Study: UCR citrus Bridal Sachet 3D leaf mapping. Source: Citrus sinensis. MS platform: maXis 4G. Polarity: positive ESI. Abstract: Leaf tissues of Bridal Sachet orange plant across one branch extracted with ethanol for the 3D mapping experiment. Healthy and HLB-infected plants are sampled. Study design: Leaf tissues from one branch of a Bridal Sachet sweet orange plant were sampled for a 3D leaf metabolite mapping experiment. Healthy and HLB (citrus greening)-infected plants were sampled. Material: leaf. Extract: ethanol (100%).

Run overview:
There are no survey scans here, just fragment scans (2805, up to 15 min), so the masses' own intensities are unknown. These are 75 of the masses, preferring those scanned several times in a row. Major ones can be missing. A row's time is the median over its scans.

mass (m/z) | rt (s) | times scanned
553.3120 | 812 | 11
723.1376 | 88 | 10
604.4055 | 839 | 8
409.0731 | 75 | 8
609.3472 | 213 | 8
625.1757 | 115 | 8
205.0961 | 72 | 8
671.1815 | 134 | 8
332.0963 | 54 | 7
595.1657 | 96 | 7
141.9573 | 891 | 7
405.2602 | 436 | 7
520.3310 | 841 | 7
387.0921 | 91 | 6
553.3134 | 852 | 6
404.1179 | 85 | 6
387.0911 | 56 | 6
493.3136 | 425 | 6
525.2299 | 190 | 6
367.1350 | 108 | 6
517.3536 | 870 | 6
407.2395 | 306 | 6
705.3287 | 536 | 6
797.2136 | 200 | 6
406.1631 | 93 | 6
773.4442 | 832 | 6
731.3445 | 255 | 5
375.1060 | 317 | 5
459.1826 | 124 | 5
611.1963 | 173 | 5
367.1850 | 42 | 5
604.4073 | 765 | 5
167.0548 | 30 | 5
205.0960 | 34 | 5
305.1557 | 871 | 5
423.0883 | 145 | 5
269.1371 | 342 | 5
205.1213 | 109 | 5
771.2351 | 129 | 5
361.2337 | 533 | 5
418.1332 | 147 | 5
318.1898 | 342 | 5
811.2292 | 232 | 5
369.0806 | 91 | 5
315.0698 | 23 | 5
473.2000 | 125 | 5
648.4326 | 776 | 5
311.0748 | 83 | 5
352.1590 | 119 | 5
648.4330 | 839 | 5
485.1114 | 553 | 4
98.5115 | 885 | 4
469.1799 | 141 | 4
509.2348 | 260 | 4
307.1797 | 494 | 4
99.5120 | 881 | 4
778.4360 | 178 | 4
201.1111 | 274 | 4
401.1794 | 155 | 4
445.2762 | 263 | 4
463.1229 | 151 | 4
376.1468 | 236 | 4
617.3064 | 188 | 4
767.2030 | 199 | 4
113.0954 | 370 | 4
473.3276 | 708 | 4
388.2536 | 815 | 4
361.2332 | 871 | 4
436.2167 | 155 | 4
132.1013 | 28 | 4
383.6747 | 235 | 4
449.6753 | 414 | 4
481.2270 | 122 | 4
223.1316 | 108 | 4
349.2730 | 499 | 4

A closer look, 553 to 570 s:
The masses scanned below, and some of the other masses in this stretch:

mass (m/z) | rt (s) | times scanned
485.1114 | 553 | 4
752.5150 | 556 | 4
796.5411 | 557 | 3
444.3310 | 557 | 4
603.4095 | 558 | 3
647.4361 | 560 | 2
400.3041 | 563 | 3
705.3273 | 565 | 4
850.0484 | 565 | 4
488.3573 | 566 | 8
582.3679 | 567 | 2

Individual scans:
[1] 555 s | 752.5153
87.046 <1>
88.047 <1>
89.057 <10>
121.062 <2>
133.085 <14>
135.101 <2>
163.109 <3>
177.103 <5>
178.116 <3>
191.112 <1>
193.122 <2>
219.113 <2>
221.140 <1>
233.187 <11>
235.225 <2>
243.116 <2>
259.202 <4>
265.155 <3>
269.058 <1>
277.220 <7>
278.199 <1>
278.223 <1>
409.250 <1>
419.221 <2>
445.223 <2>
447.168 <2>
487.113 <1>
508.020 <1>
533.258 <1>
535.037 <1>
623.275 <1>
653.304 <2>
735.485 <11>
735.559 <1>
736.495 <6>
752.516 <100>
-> Assigned product ions: 735.485 C38H71O13+, 233.187 C16H25O+, 133.085 C6H13O3+. Ion formula probably C38H74NO13+. Confidence 0.84.
Ranked candidates for C38H70O13 [M+NH4]+:
  CC(C)(C)CC(C)(C)c1ccc(OCCOCCOCCOCCOCCOCCOCCOCCOCCOCCOCCOCCO)cc1, p=10%
  CCCCCCCCc1ccc(OCCOCCOCCOCCOCCOCCOCCOCCOCCOCCOCCOCCO)cc1, p=6%
  other, p=84%

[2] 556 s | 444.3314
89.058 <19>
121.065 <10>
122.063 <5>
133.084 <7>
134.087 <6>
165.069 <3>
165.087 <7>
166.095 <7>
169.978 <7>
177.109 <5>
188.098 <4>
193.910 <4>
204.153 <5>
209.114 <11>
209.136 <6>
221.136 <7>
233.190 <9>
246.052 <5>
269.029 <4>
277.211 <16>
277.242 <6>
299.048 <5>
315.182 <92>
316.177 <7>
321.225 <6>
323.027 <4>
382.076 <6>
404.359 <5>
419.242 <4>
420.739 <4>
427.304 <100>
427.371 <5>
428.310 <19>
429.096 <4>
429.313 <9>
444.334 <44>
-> The ion is C24H46NO6+. This scan alone may not settle the call.

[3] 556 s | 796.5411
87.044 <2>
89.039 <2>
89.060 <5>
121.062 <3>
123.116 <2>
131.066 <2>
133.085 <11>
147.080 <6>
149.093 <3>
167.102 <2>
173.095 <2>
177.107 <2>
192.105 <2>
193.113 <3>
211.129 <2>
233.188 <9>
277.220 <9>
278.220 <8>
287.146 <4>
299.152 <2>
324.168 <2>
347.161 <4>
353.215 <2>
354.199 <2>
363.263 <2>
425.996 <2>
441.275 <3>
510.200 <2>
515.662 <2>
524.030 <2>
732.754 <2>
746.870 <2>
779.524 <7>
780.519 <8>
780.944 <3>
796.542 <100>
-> Fragments: 233.188 C16H25O+, 147.080 C10H11O+, 133.085 C6H13O3+, 89.060 C4H9O2+. Ion formula probably C40H78NO14+.

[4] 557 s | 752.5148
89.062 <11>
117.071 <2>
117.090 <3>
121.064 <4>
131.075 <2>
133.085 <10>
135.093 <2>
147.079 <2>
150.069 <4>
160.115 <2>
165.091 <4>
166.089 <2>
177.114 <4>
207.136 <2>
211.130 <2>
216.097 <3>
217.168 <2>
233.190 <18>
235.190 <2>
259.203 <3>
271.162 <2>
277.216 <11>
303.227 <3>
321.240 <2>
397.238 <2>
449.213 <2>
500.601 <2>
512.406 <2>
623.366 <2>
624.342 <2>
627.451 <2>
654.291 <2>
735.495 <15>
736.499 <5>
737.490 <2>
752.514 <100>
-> Assigned ions: 277.216 C18H29O2+, 233.190 C16H25O+, 133.085 C6H13O3+. Ion formula probably C38H74NO13+. Confidence 0.80.
Ranked candidates for C38H70O13 [M+NH4]+:
  CCCCCCCCc1ccc(OCCOCCOCCOCCOCCOCCOCCOCCOCCOCCOCCOCCO)cc1, p=10%
  CC(C)(C)CC(C)(C)c1ccc(OCCOCCOCCOCCOCCOCCOCCOCCOCCOCCOCCOCCO)cc1, p=7%
  other, p=83%

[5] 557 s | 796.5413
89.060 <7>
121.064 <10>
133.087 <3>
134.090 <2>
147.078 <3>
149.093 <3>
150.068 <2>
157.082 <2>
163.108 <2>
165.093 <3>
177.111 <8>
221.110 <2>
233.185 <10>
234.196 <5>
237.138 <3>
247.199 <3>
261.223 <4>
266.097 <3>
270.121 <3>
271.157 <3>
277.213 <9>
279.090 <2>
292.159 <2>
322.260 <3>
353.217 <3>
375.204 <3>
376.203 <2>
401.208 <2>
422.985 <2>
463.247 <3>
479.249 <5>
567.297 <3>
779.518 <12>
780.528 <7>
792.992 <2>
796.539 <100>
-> Fragment formulas: 277.213 C18H29O2+, 121.064 C8H9O+. Ion formula probably C40H78NO14+.

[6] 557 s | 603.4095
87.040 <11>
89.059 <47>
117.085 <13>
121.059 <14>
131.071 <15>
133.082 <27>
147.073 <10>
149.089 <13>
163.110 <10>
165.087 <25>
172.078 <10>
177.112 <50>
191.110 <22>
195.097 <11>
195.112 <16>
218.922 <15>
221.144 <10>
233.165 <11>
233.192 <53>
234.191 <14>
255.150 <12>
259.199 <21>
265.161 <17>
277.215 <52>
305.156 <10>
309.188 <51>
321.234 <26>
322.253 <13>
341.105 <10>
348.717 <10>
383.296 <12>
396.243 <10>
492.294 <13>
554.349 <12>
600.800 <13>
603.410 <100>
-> Ion formula probably C32H59O10+. This ion alone may not settle the call.

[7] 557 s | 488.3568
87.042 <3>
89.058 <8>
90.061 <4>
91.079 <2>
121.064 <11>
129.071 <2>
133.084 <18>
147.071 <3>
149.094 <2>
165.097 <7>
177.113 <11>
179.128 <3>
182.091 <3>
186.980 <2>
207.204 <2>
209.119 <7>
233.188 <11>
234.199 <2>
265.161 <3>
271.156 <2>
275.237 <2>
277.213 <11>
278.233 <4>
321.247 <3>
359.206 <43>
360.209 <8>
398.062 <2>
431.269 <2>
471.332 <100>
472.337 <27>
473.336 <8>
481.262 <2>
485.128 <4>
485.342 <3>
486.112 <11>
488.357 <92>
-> Fragments: 471.332 C26H47O7+, 359.206 C18H31O7+, 278.233 C14H32NO4+, 233.188 C16H25O+, 121.064 C8H9O+. [M+NH4]+ of C26H46O7, probably CC(C)(C)CC(C)(C)c1ccc(OCCOCCOCCOCCOCCOCCO)cc1. Confidence 0.74.
Ranked candidates for C26H46O7 [M+NH4]+:
  CC(C)(C)CC(C)(C)c1ccc(OCCOCCOCCOCCOCCOCCO)cc1, p=74%
  other, p=26%

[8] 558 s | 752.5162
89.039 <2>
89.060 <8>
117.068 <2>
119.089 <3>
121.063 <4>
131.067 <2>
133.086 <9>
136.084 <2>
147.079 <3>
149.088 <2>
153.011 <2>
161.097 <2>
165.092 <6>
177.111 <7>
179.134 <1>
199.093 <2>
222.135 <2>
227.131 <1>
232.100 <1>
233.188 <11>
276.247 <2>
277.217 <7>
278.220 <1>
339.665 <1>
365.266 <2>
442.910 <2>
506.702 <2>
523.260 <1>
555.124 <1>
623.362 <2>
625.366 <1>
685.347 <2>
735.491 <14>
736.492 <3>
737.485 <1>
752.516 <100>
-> Ion formula probably C38H74NO13+.

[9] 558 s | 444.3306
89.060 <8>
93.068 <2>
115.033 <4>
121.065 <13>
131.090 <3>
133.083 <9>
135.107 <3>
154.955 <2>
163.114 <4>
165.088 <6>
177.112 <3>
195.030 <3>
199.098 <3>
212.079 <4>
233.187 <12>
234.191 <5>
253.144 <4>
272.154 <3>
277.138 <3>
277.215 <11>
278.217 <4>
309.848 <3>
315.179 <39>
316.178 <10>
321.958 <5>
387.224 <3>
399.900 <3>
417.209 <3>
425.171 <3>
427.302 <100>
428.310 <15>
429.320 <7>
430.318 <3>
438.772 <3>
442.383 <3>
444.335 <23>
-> Assigned ions: 427.302 C24H43O6+, 315.179 C16H27O6+, 121.065 C8H9O+. [M+NH4]+ of C24H42O6, probably CC(C)(C)CC(C)(C)c1ccc(OCCOCCOCCOCCOCCO)cc1. Confidence 0.72.
Ranked candidates for C24H42O6 [M+NH4]+:
  CC(C)(C)CC(C)(C)c1ccc(OCCOCCOCCOCCOCCO)cc1, p=72%
  CCCCCC(C)(C)c1ccc(OCCOCCOCCOCCOCCO)cc1, p=5%
  other, p=23%

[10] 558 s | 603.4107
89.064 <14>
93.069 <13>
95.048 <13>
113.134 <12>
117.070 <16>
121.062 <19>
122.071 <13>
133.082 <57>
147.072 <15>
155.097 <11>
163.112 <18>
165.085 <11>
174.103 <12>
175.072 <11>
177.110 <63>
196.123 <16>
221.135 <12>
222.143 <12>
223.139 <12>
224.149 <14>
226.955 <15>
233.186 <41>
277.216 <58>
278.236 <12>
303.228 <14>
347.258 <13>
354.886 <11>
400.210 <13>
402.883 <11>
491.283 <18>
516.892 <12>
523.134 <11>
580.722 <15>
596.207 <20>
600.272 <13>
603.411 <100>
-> Peaks explained: 277.216 C18H29O2+, 177.110 C8H17O4+. Ion formula probably C32H59O10+. Much of the strong signal is not assigned to this ion.

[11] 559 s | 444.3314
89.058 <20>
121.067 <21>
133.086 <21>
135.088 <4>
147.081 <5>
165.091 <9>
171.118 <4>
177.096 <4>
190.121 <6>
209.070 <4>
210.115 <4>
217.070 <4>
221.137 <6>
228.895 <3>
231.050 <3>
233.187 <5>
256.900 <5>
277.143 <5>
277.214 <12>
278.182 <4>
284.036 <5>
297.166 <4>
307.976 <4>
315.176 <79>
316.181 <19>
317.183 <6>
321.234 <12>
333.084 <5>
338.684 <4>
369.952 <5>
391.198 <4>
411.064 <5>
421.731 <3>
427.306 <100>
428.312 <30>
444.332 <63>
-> The ion is C24H46NO6+. This scan alone may not settle the call.

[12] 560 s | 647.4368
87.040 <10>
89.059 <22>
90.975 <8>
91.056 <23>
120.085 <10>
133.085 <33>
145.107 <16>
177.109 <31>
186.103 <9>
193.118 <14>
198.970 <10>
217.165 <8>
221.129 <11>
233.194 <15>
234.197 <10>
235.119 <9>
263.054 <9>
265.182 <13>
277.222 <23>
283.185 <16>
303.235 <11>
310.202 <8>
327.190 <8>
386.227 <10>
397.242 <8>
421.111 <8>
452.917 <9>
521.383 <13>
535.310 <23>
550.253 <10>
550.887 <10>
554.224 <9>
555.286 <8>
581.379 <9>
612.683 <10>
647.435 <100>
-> Ion formula probably C34H63O11+. This scan alone may not settle the call.

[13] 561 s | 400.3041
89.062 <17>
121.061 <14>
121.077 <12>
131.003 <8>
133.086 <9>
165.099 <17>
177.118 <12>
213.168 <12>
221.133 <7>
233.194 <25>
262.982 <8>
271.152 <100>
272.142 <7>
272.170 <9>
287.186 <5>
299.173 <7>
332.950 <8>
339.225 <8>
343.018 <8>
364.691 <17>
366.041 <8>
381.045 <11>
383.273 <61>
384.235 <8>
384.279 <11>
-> The ion is C22H42NO5+. This scan alone may not settle the call.

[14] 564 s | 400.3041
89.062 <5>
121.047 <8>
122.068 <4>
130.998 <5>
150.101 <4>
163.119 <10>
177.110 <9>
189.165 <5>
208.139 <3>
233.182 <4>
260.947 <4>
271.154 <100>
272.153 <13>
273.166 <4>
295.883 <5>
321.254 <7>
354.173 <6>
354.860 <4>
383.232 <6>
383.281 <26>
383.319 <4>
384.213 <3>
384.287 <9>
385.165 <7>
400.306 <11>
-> [M+NH4]+ of C22H38O5; best candidate, uncertain: Triton X-45(n=4), CC(C)(C)CC(C)(C)c1ccc(OCCOCCOCCOCCO)cc1. This scan alone may not settle the call. Confidence 0.52.
Ranked candidates for C22H38O5 [M+NH4]+:
  Triton X-45(n=4), CC(C)(C)CC(C)(C)c1ccc(OCCOCCOCCOCCO)cc1, p=52%
  other, p=48%

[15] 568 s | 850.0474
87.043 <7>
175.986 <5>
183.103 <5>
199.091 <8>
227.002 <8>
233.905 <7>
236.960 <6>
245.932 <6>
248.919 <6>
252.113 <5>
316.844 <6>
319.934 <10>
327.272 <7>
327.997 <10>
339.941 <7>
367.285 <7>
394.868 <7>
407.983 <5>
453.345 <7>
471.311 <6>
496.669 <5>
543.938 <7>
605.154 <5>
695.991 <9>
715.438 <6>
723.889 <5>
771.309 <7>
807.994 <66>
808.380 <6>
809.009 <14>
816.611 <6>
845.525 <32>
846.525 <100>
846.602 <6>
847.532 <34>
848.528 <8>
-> Mass differences fit C3H6 to 807.994. Small ions: 87.043 C4H7O2+.

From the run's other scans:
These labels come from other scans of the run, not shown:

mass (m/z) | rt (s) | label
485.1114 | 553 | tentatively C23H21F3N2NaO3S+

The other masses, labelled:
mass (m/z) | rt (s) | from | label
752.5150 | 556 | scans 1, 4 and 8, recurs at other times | tentatively C38H74NO13+ (perhaps background, or a peak's tail)
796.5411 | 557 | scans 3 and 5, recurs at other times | tentatively C40H78NO14+ (perhaps background, or a peak's tail)
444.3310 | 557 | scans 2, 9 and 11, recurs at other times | likely CC(C)(C)CC(C)(C)c1ccc(OCCOCCOCCOCCOCCO)cc1, C24H42O6 [M+NH4]+, usually a lab contaminant (perhaps background, or a peak's tail)
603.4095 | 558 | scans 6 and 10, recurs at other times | tentatively C32H59O10+ (perhaps background, or a peak's tail)
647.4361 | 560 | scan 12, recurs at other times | tentatively C34H63O11+ (perhaps background, or a peak's tail)
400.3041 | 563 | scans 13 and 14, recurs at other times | tentatively Triton X-45(n=4), C22H38O5 [M+NH4]+, usually a lab contaminant (perhaps background, or a peak's tail)
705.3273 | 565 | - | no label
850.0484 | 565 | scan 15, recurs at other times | no label (perhaps background, or a peak's tail)
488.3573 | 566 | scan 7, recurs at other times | likely CC(C)(C)CC(C)(C)c1ccc(OCCOCCOCCOCCOCCOCCO)cc1, C26H46O7 [M+NH4]+, usually a lab contaminant (perhaps background, or a peak's tail)
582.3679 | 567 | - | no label